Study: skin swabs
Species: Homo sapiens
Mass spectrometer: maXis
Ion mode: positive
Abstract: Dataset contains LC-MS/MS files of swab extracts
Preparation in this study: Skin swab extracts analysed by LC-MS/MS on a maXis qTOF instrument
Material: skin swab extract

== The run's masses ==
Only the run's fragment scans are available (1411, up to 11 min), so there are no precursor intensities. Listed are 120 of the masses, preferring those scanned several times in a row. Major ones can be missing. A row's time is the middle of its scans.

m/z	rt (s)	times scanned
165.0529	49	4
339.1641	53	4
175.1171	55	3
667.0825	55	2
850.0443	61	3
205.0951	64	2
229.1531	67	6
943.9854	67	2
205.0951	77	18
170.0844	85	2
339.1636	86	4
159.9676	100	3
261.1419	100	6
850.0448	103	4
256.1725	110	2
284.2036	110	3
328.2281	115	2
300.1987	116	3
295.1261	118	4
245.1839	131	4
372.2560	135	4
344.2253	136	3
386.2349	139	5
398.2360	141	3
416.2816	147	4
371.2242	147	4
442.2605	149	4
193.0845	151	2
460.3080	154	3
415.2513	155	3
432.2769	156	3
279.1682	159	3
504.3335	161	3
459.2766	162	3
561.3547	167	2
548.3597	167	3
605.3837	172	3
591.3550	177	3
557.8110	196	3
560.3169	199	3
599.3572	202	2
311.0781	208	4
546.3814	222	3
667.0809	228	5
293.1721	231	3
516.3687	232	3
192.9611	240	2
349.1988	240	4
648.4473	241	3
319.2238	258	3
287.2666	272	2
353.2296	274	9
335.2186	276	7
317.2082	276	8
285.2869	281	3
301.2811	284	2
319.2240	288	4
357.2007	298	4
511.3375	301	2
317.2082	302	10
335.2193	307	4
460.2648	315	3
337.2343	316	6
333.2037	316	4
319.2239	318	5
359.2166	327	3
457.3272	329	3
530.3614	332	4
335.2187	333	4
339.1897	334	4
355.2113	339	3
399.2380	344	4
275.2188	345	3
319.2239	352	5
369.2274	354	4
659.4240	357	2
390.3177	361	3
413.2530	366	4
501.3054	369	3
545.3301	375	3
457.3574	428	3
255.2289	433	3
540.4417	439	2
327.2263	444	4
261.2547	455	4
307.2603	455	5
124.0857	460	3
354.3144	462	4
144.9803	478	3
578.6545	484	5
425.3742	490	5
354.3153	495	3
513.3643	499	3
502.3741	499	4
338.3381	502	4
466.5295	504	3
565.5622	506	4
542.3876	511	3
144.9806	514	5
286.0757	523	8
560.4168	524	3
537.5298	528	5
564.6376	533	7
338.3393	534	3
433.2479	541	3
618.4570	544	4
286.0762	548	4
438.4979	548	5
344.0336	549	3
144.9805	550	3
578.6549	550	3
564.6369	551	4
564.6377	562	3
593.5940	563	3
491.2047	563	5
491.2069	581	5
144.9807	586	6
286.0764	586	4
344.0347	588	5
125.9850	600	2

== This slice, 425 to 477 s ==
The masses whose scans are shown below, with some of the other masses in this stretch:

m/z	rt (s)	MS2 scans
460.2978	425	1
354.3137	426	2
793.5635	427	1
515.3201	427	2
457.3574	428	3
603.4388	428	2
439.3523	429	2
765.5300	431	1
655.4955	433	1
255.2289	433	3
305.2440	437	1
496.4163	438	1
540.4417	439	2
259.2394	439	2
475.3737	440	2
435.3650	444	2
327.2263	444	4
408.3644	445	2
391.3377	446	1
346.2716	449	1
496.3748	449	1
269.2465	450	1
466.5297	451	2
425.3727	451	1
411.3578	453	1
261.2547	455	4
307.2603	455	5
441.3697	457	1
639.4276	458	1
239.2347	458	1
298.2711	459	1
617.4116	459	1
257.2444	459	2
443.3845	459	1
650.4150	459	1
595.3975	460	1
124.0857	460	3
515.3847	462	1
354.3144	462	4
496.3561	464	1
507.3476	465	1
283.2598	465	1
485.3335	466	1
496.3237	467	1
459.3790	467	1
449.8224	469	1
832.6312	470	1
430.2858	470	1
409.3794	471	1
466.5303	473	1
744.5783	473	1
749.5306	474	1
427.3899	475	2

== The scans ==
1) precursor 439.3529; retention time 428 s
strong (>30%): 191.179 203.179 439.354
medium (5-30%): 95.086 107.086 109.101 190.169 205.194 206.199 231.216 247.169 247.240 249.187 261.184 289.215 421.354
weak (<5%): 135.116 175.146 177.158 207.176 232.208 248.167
[M+H-H2O]+ of C30H48O3; probably Oleanolic acid, CC1(C)CCC2(C(=O)O)CCC3(C)C(=CCC4C5(C)CCC(O)C(C)(C)C5CCC43C)C2C1 or a near isomer. Class: Prenol lipids. This scan alone may not settle the call.
Assigned peaks:
95.086: C7H11+
107.086: C8H11+
109.101: C8H13+
135.116: C10H15+
191.179: C14H23+
203.179: C15H23+
205.194: C15H25+
207.176: C14H23O+
247.169: C16H23O2+
247.240: C18H31+
249.187: C16H25O2+
261.184: C17H25O2+
289.215: C19H29O2+
439.354: C30H47O2+ precursor
Candidates for C30H48O3 [M+H-H2O]+, with the chance of each:
Oleanolic acid, CC1(C)CCC2(C(=O)O)CCC3(C)C(=CCC4C5(C)CCC(O)C(C)(C)C5CCC43C)C2C1, p=0.40
Ursolic acid, CC1CCC2(C(=O)O)CCC3(C)C(=CCC4C5(C)CCC(O)C(C)(C)C5CCC43C)C2C1C, p=0.12
Ursolic acid (Malol), CC1CC(C(=O)O)C2CCC3(C)C(=CCC4C5(C)CCC(O)C(C)(C)C5CCC43C)C2C1C, p=0.08
Maprounic acid b805169k075, CC1CCC2(C)CCC3(C)C(=CCC4C5(C)CCC(O)C(C)(C)C5CCC43C)C2C1C(=O)O, p=0.05
Dulcioic acid, CC1C(C(=O)O)CCC2(C)CCC3(C)C(=CCC4C5(C)CCC(O)C(C)(C)C5CCC43C)C12, p=0.05
other, p=0.30

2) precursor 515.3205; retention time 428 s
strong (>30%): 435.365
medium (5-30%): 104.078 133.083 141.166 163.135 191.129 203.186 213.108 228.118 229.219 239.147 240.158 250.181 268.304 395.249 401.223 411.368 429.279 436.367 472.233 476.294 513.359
Ion C24H51O9S+, likely [M+H]+ of C24H50O9S; structure open. Class: Organic sulfuric acids and derivatives. This scan alone may not settle the call.
Assigned peaks:
191.129: C9H19O4+
395.249: C19H39O6S+
401.223: C17H37O8S+
435.365: C24H51O6+ (loss of SO3)
Candidates for C24H50O9S [M+H]+, with the chance of each:
CCCCCCCCCCCCCCOCCOCCOCCOCCOCCOS(=O)(=O)O, p=0.49
other, p=0.51

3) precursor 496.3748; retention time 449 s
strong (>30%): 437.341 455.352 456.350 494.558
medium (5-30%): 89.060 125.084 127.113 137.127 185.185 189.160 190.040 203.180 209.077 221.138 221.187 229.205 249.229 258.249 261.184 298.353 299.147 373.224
Tentative composition C32H50NO3+. This ion alone may not settle the call.

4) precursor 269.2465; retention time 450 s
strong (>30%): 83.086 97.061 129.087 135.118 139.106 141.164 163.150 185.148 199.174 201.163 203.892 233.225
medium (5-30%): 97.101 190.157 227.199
Tentative composition C17H33O2+.

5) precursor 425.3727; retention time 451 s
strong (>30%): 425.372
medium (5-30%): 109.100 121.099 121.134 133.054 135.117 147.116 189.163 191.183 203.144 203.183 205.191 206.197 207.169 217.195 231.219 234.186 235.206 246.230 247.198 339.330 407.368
Tentative formulas, best first: C25H49N2O3+, score 0.27. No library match.

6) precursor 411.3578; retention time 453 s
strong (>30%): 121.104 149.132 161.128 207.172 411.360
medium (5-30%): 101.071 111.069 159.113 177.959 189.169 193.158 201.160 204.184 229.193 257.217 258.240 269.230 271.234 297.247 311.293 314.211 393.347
Tentative composition C29H47O+. This scan alone may not settle the call.

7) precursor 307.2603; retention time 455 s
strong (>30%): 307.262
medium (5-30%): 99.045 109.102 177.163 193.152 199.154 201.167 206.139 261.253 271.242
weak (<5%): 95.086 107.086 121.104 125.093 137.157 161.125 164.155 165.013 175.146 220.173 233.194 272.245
Ion formula C20H35O2+; adduct and structure open. This scan alone may not settle the call.

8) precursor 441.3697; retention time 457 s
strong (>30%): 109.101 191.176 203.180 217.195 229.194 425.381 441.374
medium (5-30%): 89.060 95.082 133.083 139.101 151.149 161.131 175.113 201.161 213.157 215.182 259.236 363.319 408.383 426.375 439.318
Tentative composition C30H49O2+.

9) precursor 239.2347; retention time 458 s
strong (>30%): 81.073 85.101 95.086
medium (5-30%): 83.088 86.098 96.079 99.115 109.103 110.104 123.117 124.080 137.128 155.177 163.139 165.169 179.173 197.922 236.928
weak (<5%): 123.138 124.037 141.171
Small ions: 99.115 C7H15+, 95.086 C7H11+, 85.101 C6H13+. Formula: undetermined. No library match.

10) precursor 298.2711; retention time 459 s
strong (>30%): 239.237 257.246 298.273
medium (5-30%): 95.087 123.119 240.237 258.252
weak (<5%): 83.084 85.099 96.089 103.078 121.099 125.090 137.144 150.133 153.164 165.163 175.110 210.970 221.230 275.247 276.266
Tentative composition C18H36NO2+. This scan alone may not settle the call.
Assigned peaks:
95.087: C7H11+
239.237: C16H31O+ (loss of C2H5NO)
257.246: C16H33O2+ (loss of C2H3N)
298.273: C18H36NO2+ precursor

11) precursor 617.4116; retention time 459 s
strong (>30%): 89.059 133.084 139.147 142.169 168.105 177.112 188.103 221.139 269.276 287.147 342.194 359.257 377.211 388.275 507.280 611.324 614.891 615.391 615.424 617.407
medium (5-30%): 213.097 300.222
Small ions: 139.147 C10H19+, 89.059 C4H9O2+. Formula: undetermined. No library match.

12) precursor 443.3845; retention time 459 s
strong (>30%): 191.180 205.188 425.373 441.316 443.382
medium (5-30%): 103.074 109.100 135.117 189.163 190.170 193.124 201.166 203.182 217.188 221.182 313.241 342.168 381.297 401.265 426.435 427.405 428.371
Tentative composition C30H51O2+. Much of the strong signal is not assigned to this ion.

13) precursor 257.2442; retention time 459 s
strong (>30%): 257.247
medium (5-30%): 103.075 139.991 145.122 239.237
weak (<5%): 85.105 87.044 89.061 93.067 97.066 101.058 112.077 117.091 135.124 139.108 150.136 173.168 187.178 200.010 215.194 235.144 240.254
Ion formula C16H33O2+; adduct and structure open. This scan alone may not settle the call.

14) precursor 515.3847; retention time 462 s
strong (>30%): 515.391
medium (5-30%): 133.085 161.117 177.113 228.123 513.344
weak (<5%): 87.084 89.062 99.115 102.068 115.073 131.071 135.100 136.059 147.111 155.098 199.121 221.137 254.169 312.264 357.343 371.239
Tentative composition C27H56NaO7+. This ion alone may not settle the call.

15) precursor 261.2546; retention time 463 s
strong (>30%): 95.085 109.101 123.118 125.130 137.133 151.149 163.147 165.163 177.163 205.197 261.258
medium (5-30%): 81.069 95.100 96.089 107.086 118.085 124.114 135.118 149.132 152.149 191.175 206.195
Tentative composition C19H33+. This scan alone may not settle the call.
Assigned peaks:
81.069: C6H9+
95.085: C7H11+
107.086: C8H11+
109.101: C8H13+
123.118: C9H15+
125.130: C9H17+
135.118: C10H15+
137.133: C10H17+
149.132: C11H17+
151.149: C11H19+
163.147: C12H19+ (loss of C7H14)
165.163: C12H21+ (loss of C7H12)
177.163: C13H21+ (loss of C6H12)
261.258: C19H33+ precursor

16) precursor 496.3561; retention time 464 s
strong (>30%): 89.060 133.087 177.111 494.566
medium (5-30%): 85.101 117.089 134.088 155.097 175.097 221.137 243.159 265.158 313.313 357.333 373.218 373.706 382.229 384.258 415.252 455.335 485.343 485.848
Small ions: 89.060 C4H9O2+, 85.101 C6H13+. Formula: undetermined. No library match.

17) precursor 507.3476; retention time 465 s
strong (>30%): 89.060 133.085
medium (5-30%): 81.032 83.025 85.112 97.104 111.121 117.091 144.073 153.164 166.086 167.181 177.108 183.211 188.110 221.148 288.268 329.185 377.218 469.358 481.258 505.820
Small ions: 167.181 C12H23+, 153.164 C11H21+, 89.060 C4H9O2+, 83.025 C3H3N2O+. Formula: undetermined. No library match.

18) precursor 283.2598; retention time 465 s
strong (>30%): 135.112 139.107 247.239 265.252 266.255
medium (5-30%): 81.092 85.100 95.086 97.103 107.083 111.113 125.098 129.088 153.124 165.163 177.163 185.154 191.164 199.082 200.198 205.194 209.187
Ion formula C18H35O2+; adduct and structure open. This scan alone may not settle the call. Much of the strong signal is not assigned to this ion.

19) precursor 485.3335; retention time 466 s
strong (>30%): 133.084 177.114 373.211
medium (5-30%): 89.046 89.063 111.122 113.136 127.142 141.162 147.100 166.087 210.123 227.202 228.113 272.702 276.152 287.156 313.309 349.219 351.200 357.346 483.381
Small ions: 141.162 C10H21+. Formula: undetermined. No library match.

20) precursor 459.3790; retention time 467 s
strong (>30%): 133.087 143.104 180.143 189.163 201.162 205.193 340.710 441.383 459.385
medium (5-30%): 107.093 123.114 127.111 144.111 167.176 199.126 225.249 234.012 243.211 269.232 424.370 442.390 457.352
Tentative composition C30H51O3+. This scan alone may not settle the call. Much of the strong signal is not assigned to this ion.

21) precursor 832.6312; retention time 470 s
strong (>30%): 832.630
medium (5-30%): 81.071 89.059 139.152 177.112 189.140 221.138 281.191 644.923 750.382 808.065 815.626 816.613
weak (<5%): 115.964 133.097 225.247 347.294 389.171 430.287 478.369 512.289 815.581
Small ions: 89.059 C4H9O2+, 81.071 C6H9+. Formula: undetermined. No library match.

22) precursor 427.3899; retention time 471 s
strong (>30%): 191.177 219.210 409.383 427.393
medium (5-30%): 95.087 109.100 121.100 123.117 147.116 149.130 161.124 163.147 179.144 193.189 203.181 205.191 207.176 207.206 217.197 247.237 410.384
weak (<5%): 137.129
Ion C30H51O+, likely [M+H]+ of C30H50O; structure open.
Assigned peaks:
95.087: C7H11+
109.100: C8H13+
121.100: C9H13+
123.117: C9H15+
147.116: C11H15+
163.147: C12H19+
179.144: C12H19O+
191.177: C14H23+
203.181: C15H23+
207.176: C14H23O+
217.197: C16H25+
219.210: C16H27+
409.383: C30H49+ (loss of H2O)
427.393: C30H51O+ precursor

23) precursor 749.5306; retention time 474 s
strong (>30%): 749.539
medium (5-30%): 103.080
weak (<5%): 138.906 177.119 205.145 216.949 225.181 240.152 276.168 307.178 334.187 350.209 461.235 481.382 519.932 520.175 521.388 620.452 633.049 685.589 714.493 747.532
Tentative composition C38H78NaO12+. This ion alone may not settle the call.

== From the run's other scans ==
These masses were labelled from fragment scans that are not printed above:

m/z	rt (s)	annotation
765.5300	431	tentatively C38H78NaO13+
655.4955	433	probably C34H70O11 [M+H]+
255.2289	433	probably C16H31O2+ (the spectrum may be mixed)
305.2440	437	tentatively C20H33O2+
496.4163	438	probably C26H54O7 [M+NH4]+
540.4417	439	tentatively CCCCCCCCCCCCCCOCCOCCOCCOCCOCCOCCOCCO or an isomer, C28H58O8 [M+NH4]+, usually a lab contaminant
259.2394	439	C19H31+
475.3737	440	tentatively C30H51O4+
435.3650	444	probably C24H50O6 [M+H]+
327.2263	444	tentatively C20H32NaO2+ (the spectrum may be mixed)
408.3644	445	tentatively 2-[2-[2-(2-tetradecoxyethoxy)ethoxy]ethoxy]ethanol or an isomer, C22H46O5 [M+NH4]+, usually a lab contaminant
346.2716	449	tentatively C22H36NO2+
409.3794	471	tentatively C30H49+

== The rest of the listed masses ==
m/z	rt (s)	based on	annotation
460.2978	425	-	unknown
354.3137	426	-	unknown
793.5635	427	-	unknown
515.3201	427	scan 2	probably C24H50O9S [M+H]+
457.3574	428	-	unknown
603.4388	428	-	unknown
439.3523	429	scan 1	likely Oleanolic acid or an isomer, C30H48O3 [M+H-H2O]+
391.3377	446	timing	probably [M+H]+ of the molecule that gives 408.3644 (C22H46O5), usually a lab contaminant
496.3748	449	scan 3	tentatively C32H50NO3+
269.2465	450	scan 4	tentatively C17H33O2+
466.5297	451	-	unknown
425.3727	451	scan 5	unknown
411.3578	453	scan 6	tentatively C29H47O+
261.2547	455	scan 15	tentatively C19H33+
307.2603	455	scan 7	probably C20H35O2+
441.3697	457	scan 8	tentatively C30H49O2+
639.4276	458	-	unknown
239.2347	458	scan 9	unknown
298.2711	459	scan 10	tentatively C18H36NO2+
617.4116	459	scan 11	unknown
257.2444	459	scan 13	probably C16H33O2+
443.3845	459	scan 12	tentatively C30H51O2+ (the spectrum may be mixed)
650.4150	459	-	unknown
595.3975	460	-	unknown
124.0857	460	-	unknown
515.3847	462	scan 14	tentatively C27H56NaO7+
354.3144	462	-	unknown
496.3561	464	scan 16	unknown
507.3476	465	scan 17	unknown
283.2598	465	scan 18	probably C18H35O2+ (the spectrum may be mixed)
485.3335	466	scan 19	unknown
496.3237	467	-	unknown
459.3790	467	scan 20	tentatively C30H51O3+ (the spectrum may be mixed)
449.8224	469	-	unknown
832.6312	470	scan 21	unknown
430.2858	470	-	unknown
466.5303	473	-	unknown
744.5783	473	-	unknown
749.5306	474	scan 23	tentatively C38H78NaO12+
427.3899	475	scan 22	probably C30H50O [M+H]+

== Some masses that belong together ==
- At 445 s, 2 masses probably come from one molecule, tentatively 2-[2-[2-(2-tetradecoxyethoxy)ethoxy]ethoxy]ethanol or an isomer (C22H46O5), usually a lab contaminant: 408.3644 [M+NH4]+ and 391.3377 [M+H]+.